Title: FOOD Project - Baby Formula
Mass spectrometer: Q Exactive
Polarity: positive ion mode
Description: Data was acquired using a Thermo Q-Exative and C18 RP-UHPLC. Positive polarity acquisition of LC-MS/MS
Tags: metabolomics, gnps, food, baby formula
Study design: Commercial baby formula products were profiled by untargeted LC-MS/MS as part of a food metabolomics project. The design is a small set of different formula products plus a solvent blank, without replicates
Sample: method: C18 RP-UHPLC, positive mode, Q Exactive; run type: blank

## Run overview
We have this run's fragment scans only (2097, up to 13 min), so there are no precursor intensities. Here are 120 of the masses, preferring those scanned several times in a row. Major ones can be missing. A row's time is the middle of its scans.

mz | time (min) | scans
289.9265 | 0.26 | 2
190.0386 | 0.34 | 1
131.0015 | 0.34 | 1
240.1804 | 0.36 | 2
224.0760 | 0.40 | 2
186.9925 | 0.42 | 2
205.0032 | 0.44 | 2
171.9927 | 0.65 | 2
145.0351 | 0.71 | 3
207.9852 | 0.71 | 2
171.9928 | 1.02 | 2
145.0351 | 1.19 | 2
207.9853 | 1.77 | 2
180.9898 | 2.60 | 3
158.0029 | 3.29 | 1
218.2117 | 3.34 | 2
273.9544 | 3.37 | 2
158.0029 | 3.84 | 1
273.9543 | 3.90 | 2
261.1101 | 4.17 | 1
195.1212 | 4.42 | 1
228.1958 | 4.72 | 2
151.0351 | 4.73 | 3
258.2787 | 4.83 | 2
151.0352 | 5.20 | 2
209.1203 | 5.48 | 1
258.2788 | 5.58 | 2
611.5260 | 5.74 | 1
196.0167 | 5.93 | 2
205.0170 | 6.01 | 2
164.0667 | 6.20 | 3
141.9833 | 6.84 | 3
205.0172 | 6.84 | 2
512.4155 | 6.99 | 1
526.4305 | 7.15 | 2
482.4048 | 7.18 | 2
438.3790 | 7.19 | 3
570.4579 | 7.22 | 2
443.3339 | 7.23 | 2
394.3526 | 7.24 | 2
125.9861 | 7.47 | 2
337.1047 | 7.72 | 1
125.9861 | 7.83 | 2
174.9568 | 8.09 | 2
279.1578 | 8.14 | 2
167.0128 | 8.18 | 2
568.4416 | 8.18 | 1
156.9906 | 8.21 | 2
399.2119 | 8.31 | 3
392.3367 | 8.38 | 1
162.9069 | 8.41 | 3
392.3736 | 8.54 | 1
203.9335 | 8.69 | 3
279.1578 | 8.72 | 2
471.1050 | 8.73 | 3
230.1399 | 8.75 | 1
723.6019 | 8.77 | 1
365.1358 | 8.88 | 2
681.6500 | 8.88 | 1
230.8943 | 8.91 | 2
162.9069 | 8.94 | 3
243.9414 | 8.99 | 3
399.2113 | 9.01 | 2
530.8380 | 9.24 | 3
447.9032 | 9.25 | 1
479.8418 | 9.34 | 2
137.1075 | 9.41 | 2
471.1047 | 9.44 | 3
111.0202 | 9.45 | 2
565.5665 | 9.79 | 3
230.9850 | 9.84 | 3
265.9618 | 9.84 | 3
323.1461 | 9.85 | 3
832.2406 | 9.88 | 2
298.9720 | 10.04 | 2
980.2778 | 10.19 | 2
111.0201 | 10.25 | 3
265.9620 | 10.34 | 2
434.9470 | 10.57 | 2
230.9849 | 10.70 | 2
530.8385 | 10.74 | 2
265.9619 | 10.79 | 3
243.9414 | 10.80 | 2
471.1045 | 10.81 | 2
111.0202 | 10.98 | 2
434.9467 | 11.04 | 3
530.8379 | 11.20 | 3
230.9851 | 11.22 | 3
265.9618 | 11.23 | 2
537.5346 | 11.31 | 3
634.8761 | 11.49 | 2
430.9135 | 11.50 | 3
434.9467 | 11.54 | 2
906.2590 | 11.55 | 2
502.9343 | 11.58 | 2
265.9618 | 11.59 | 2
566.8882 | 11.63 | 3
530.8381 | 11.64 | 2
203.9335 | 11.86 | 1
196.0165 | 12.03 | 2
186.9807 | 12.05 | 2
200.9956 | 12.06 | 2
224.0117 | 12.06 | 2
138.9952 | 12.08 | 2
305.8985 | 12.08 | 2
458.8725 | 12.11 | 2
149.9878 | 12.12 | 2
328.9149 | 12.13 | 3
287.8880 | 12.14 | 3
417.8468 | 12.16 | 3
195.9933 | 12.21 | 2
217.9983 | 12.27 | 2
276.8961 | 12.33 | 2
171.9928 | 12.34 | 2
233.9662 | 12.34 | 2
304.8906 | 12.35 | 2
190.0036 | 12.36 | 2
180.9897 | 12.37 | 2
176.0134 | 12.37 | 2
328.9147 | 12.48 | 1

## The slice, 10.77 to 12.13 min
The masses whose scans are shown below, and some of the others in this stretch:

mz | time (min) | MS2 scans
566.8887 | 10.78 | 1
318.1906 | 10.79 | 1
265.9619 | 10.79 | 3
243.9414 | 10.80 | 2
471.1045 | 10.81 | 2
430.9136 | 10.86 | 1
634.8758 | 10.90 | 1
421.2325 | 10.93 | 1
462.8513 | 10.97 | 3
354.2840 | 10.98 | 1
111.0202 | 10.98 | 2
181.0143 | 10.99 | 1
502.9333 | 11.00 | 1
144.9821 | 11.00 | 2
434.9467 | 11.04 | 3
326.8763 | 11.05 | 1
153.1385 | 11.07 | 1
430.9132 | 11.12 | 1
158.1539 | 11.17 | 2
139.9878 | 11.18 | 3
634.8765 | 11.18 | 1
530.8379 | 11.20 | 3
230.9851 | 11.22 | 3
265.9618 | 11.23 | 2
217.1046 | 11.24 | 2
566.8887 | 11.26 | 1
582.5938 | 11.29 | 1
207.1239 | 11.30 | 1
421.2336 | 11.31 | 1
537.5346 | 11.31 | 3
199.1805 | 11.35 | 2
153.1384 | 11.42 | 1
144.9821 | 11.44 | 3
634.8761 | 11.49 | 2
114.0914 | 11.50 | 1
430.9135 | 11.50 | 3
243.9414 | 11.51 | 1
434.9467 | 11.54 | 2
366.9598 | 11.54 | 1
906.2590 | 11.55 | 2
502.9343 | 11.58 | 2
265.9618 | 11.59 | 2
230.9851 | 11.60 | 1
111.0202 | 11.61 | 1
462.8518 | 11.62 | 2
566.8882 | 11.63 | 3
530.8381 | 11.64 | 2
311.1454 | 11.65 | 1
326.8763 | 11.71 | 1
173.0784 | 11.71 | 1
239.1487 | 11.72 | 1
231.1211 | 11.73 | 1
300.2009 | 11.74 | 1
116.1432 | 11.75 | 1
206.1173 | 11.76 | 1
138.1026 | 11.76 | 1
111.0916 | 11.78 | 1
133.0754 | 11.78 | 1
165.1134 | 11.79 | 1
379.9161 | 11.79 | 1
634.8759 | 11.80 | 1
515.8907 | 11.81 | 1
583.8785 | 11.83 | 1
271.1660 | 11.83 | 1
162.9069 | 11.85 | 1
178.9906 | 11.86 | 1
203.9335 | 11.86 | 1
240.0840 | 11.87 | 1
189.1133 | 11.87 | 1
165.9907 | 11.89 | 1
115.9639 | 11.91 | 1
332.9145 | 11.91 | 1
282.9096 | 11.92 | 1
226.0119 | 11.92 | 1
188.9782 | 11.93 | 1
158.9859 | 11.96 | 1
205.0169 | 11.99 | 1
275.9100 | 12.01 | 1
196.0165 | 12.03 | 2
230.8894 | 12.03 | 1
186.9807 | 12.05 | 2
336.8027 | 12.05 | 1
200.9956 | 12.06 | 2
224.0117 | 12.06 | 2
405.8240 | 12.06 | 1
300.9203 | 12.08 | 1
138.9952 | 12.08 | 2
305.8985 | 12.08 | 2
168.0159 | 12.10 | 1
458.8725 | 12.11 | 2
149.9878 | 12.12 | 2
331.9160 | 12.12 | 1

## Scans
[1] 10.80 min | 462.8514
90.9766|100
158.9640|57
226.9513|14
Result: Likely salt cluster ion: C4H8O10Cl2Na6K+.

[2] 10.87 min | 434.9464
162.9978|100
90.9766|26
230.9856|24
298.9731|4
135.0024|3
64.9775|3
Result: Reads as inorganic or metal-containing ion.

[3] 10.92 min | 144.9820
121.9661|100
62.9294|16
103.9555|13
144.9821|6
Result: Reads as inorganic or metal-containing ion.

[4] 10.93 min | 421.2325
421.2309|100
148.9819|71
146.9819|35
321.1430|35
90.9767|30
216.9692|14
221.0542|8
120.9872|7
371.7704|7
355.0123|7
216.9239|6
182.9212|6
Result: Composition C18H39NaO7P+; not identified further.

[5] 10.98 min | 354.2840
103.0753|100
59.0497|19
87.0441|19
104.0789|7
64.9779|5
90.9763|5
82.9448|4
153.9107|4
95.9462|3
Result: Not annotated.

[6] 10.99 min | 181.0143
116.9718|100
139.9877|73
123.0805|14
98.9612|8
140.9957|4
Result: Reads as inorganic or metal-containing ion.

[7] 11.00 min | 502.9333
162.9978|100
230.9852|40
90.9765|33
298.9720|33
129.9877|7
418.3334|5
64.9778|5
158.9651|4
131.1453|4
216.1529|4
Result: Reads as inorganic or metal-containing ion.

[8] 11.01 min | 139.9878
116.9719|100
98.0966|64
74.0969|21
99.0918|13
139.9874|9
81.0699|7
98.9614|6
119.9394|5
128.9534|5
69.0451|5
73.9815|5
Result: Not annotated.

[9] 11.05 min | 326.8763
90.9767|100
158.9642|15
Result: Likely salt cluster ion: C2H6O6Cl2Na4K+.

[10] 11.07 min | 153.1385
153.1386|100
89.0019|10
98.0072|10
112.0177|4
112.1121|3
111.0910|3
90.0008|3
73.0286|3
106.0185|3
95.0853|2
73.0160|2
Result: Mass differences fit C3H6 to 111.0910.

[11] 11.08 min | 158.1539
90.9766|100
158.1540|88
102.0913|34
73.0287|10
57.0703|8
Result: Best ion formula, uncertain: C9H20NO+.

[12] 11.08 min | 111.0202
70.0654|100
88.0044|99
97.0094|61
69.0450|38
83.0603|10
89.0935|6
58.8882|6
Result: Unassigned.

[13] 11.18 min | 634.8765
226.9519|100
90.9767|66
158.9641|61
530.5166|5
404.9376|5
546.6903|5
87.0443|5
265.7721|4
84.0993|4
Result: Reads as salt cluster ion.

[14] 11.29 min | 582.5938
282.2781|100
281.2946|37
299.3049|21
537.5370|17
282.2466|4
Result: Likely N-[2-(hexadecanoylamino)ethyl]octadecanamide, CCCCCCCCCCCCCCCCCC(=O)NCCNC(=O)CCCCCCCCCCCCCCC or a close isomer (C36H72N2O2, [M+NH4]+).
Peak formulas, by exact mass:
- m/z 281.2946 C18H37N2+
- m/z 282.2781 C18H36NO+
- m/z 299.3049 C18H39N2O+
- m/z 537.5370 C34H69N2O2+ loss of C2H7N

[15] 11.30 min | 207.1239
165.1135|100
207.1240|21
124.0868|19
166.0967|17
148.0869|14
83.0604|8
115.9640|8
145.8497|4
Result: C10H15N4O+; most likely C10H14N4O as [M+H]+. No structure assigned.
Peak formulas, by exact mass:
- m/z 83.0604 C4H7N2+
- m/z 124.0868 C6H10N3+ loss of C4H5NO
- m/z 148.0869 C8H10N3+ loss of C2H5NO
- m/z 165.1135 C8H13N4+ loss of C2H2O
- m/z 166.0967 C8H12N3O+ loss of C2H3N
- m/z 207.1240 C10H15N4O+ precursor

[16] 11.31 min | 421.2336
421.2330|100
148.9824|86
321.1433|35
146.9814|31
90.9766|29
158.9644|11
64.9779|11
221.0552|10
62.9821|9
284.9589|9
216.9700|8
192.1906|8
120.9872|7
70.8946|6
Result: Best ion formula, uncertain: C18H39NaO7P+.

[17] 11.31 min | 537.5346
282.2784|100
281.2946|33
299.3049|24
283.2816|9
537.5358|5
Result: C34H69N2O2+; most likely C34H68N2O2 as [M+H]+. No structure assigned. Class: Fatty Acyls.
Peak formulas, by exact mass:
- m/z 281.2946 C18H37N2+
- m/z 282.2784 C18H36NO+
- m/z 299.3049 C18H39N2O+
- m/z 537.5358 C34H69N2O2+ precursor
Candidates for C34H68N2O2 [M+H]+, with the chance of each:
- N-[2-(hexadecanoylamino)ethyl]hexadecanamide, CCCCCCCCCCCCCCCC(=O)NCCNC(=O)CCCCCCCCCCCCCCC 0.62
- something else 0.38

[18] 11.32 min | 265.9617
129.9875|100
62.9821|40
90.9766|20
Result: Reads as inorganic or metal-containing ion.

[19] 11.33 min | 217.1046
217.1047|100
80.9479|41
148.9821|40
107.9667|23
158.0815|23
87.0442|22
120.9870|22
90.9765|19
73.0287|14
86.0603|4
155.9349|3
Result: No confident match or formula.

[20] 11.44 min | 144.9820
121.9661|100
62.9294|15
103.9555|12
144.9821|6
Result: Reads as inorganic or metal-containing ion.

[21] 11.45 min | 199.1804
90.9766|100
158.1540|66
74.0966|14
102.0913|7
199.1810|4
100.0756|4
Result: Best ion formula, uncertain: C11H23N2O+. Some main peaks are unassigned, so the spectrum may be mixed.

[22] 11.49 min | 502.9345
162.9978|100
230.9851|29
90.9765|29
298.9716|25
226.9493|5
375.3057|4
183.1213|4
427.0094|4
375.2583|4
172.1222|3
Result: Reads as inorganic or metal-containing ion.

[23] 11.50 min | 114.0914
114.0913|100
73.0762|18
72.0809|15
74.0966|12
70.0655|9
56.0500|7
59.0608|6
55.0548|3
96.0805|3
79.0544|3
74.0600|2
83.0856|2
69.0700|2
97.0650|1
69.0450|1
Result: C6H12NO+; most likely C6H11NO as [M+H]+. No structure assigned.
Peak formulas, by exact mass:
- m/z 55.0548 C4H7+ loss of C2H5NO
- m/z 56.0500 C3H6N+ loss of C3H6O
- m/z 69.0700 C5H9+ loss of CH3NO
- m/z 70.0655 C4H8N+ loss of C2H4O
- m/z 72.0809 C4H10N+ loss of C2H2O
- m/z 74.0600 C3H8NO+ loss of C3H4
- m/z 79.0544 C6H7+ loss of H2O + NH3
- m/z 96.0805 C6H10N+ loss of H2O
- m/z 97.0650 C6H9O+ loss of NH3
- m/z 114.0913 C6H12NO+ precursor

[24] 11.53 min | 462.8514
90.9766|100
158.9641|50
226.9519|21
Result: Likely salt cluster ion: C4H8O10Cl2Na6K+.

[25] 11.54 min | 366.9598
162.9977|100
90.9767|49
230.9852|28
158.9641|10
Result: Reads as inorganic or metal-containing ion.

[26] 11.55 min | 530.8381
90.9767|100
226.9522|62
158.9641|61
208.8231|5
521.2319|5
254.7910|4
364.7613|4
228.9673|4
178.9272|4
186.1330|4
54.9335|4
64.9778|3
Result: Likely salt cluster ion: C5H9O12Cl2Na7K+.

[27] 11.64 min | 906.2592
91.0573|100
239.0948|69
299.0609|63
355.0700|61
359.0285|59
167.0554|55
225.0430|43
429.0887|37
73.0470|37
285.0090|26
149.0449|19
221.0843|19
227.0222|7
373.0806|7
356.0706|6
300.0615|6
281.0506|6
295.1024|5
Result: Reads as siloxane background ion.

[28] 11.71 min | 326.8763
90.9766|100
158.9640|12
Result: Likely salt cluster ion: C2H6O6Cl2Na4K+.

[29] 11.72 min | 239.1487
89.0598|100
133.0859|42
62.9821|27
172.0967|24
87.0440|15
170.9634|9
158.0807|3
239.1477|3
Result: [M+H]+ of C10H22O6; best candidate, uncertain: pentaethylene glycol, OCCOCCOCCOCCOCCO.
Peak formulas, by exact mass:
- m/z 87.0440 C4H7O2+
- m/z 89.0598 C4H9O2+
- m/z 133.0859 C6H13O3+
- m/z 239.1477 C10H23O6+ precursor
Candidates for C10H22O6 [M+H]+, with the chance of each:
- pentaethylene glycol, OCCOCCOCCOCCOCCO 0.56
- something else 0.44

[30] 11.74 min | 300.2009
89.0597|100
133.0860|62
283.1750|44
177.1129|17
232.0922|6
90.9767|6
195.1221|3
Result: Best structure, with high confidence: Hexaethylene glycol, OCCOCCOCCOCCOCCOCCO (C12H26O7, [M+NH4]+). Class: Organooxygen compounds.
Peak formulas, by exact mass:
- m/z 89.0597 C4H9O2+ (piece *CCOCCO)
- m/z 133.0860 C6H13O3+ (piece *CCOCCOCCO)
- m/z 283.1750 C12H27O7+ loss of NH3
Candidates for C12H26O7 [M+NH4]+, with the chance of each:
- Hexaethylene glycol, OCCOCCOCCOCCOCCOCCO 0.94
- something else 0.06

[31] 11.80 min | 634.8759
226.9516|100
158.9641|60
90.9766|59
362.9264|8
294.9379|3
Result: Reads as salt cluster ion.

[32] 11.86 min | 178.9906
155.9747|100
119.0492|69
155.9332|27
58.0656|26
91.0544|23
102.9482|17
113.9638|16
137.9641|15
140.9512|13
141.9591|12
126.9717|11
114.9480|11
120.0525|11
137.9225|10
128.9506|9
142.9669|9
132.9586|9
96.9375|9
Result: Reads as inorganic or metal-containing ion.

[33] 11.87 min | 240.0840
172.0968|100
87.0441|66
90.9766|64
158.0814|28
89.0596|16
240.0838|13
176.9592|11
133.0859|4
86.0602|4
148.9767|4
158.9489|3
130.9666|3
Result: No annotation.

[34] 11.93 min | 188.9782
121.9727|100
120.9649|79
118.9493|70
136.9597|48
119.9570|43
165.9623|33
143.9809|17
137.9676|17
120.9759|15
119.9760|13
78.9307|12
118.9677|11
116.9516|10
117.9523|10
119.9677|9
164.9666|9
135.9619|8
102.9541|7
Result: Reads as inorganic or metal-containing ion.

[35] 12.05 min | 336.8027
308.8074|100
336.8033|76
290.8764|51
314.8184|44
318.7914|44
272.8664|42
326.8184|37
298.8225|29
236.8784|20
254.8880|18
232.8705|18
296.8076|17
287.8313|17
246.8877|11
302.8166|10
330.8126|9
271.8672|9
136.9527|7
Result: Reads as inorganic or metal-containing ion.

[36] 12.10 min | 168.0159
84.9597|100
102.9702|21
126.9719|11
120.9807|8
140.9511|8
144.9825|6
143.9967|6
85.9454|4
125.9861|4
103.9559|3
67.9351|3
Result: Reads as inorganic or metal-containing ion.

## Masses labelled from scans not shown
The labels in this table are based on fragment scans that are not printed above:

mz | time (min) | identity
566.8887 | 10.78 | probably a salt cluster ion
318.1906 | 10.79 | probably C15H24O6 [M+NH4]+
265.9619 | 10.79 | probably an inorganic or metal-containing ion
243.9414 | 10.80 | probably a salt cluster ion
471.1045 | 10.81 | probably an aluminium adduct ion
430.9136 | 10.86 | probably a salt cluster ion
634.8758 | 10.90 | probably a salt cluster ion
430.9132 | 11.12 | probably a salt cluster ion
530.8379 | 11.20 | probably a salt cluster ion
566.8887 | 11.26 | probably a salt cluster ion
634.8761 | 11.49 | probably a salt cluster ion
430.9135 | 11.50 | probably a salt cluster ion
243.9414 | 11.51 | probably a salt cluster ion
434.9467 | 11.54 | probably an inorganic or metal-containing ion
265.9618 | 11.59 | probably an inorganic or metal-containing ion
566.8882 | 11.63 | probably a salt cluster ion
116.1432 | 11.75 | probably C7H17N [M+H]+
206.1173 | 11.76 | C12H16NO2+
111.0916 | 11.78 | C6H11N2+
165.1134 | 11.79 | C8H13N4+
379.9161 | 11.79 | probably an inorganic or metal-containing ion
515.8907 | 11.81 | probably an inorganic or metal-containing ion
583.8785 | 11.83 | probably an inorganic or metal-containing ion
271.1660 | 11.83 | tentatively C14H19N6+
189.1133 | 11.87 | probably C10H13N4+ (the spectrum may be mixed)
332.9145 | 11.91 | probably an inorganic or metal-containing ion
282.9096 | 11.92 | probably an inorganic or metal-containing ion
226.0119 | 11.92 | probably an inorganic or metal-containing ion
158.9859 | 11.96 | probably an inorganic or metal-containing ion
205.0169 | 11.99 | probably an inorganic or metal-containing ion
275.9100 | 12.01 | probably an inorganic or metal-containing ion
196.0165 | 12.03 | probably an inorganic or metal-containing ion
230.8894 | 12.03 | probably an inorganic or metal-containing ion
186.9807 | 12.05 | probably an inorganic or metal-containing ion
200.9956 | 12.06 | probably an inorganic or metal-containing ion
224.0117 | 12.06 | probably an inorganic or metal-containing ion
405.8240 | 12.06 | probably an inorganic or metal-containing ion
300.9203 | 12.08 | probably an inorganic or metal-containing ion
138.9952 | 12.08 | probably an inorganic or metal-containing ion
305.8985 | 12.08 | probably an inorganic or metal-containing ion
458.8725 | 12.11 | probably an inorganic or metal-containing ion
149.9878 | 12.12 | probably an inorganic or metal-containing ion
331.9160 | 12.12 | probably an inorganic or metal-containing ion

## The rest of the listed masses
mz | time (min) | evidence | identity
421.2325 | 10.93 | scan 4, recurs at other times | probably C18H39NaO7P+ (perhaps background, or a peak's tail)
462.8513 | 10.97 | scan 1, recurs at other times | probably a salt cluster ion (perhaps background, or a peak's tail)
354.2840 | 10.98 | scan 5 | unknown
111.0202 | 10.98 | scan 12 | unknown
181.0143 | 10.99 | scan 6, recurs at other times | probably an inorganic or metal-containing ion (perhaps background, or a peak's tail)
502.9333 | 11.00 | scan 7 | probably an inorganic or metal-containing ion
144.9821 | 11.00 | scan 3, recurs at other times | probably an inorganic or metal-containing ion (perhaps background, or a peak's tail)
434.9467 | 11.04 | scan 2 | probably an inorganic or metal-containing ion
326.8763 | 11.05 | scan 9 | probably a salt cluster ion
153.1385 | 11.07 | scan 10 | unknown
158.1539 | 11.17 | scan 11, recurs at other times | tentatively C9H20NO+ (perhaps background, or a peak's tail)
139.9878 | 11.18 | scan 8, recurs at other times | unknown (perhaps background, or a peak's tail)
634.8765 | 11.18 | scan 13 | probably a salt cluster ion
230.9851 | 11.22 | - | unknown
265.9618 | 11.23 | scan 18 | probably an inorganic or metal-containing ion
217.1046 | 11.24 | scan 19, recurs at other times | unknown (perhaps background, or a peak's tail)
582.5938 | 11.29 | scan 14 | likely N-[2-(hexadecanoylamino)ethyl]octadecanamide or an isomer, C36H72N2O2 [M+NH4]+, usually a lab contaminant
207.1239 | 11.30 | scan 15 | probably C10H14N4O [M+H]+
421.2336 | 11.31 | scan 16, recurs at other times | tentatively C18H39NaO7P+ (perhaps background, or a peak's tail)
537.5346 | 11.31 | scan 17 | probably C34H68N2O2 [M+H]+
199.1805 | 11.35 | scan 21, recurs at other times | tentatively C11H23N2O+ (the spectrum may be mixed) (perhaps background, or a peak's tail)
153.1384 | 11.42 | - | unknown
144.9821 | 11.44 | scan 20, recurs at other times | probably an inorganic or metal-containing ion (perhaps background, or a peak's tail)
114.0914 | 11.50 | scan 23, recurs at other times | probably C6H11NO [M+H]+ (perhaps background, or a peak's tail)
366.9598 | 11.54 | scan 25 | probably an inorganic or metal-containing ion
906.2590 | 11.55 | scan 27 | probably a siloxane background ion
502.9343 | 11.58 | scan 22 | probably an inorganic or metal-containing ion
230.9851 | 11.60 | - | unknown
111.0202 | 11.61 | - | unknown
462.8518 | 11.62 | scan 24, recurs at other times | probably a salt cluster ion (perhaps background, or a peak's tail)
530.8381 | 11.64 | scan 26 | probably a salt cluster ion
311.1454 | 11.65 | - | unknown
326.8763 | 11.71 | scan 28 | probably a salt cluster ion
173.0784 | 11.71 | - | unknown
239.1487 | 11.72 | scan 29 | tentatively pentaethylene glycol, C10H22O6 [M+H]+, usually a lab contaminant
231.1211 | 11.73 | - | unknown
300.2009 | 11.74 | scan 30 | Hexaethylene glycol, C12H26O7 [M+NH4]+, usually a lab contaminant
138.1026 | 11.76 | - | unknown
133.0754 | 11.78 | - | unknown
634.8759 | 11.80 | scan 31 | probably a salt cluster ion
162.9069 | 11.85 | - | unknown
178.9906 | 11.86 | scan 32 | probably an inorganic or metal-containing ion
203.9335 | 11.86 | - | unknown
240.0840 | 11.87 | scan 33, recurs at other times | unknown (perhaps background, or a peak's tail)
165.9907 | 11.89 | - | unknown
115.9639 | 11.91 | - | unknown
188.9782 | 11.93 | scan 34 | probably an inorganic or metal-containing ion
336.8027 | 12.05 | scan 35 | probably an inorganic or metal-containing ion
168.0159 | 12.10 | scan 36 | probably an inorganic or metal-containing ion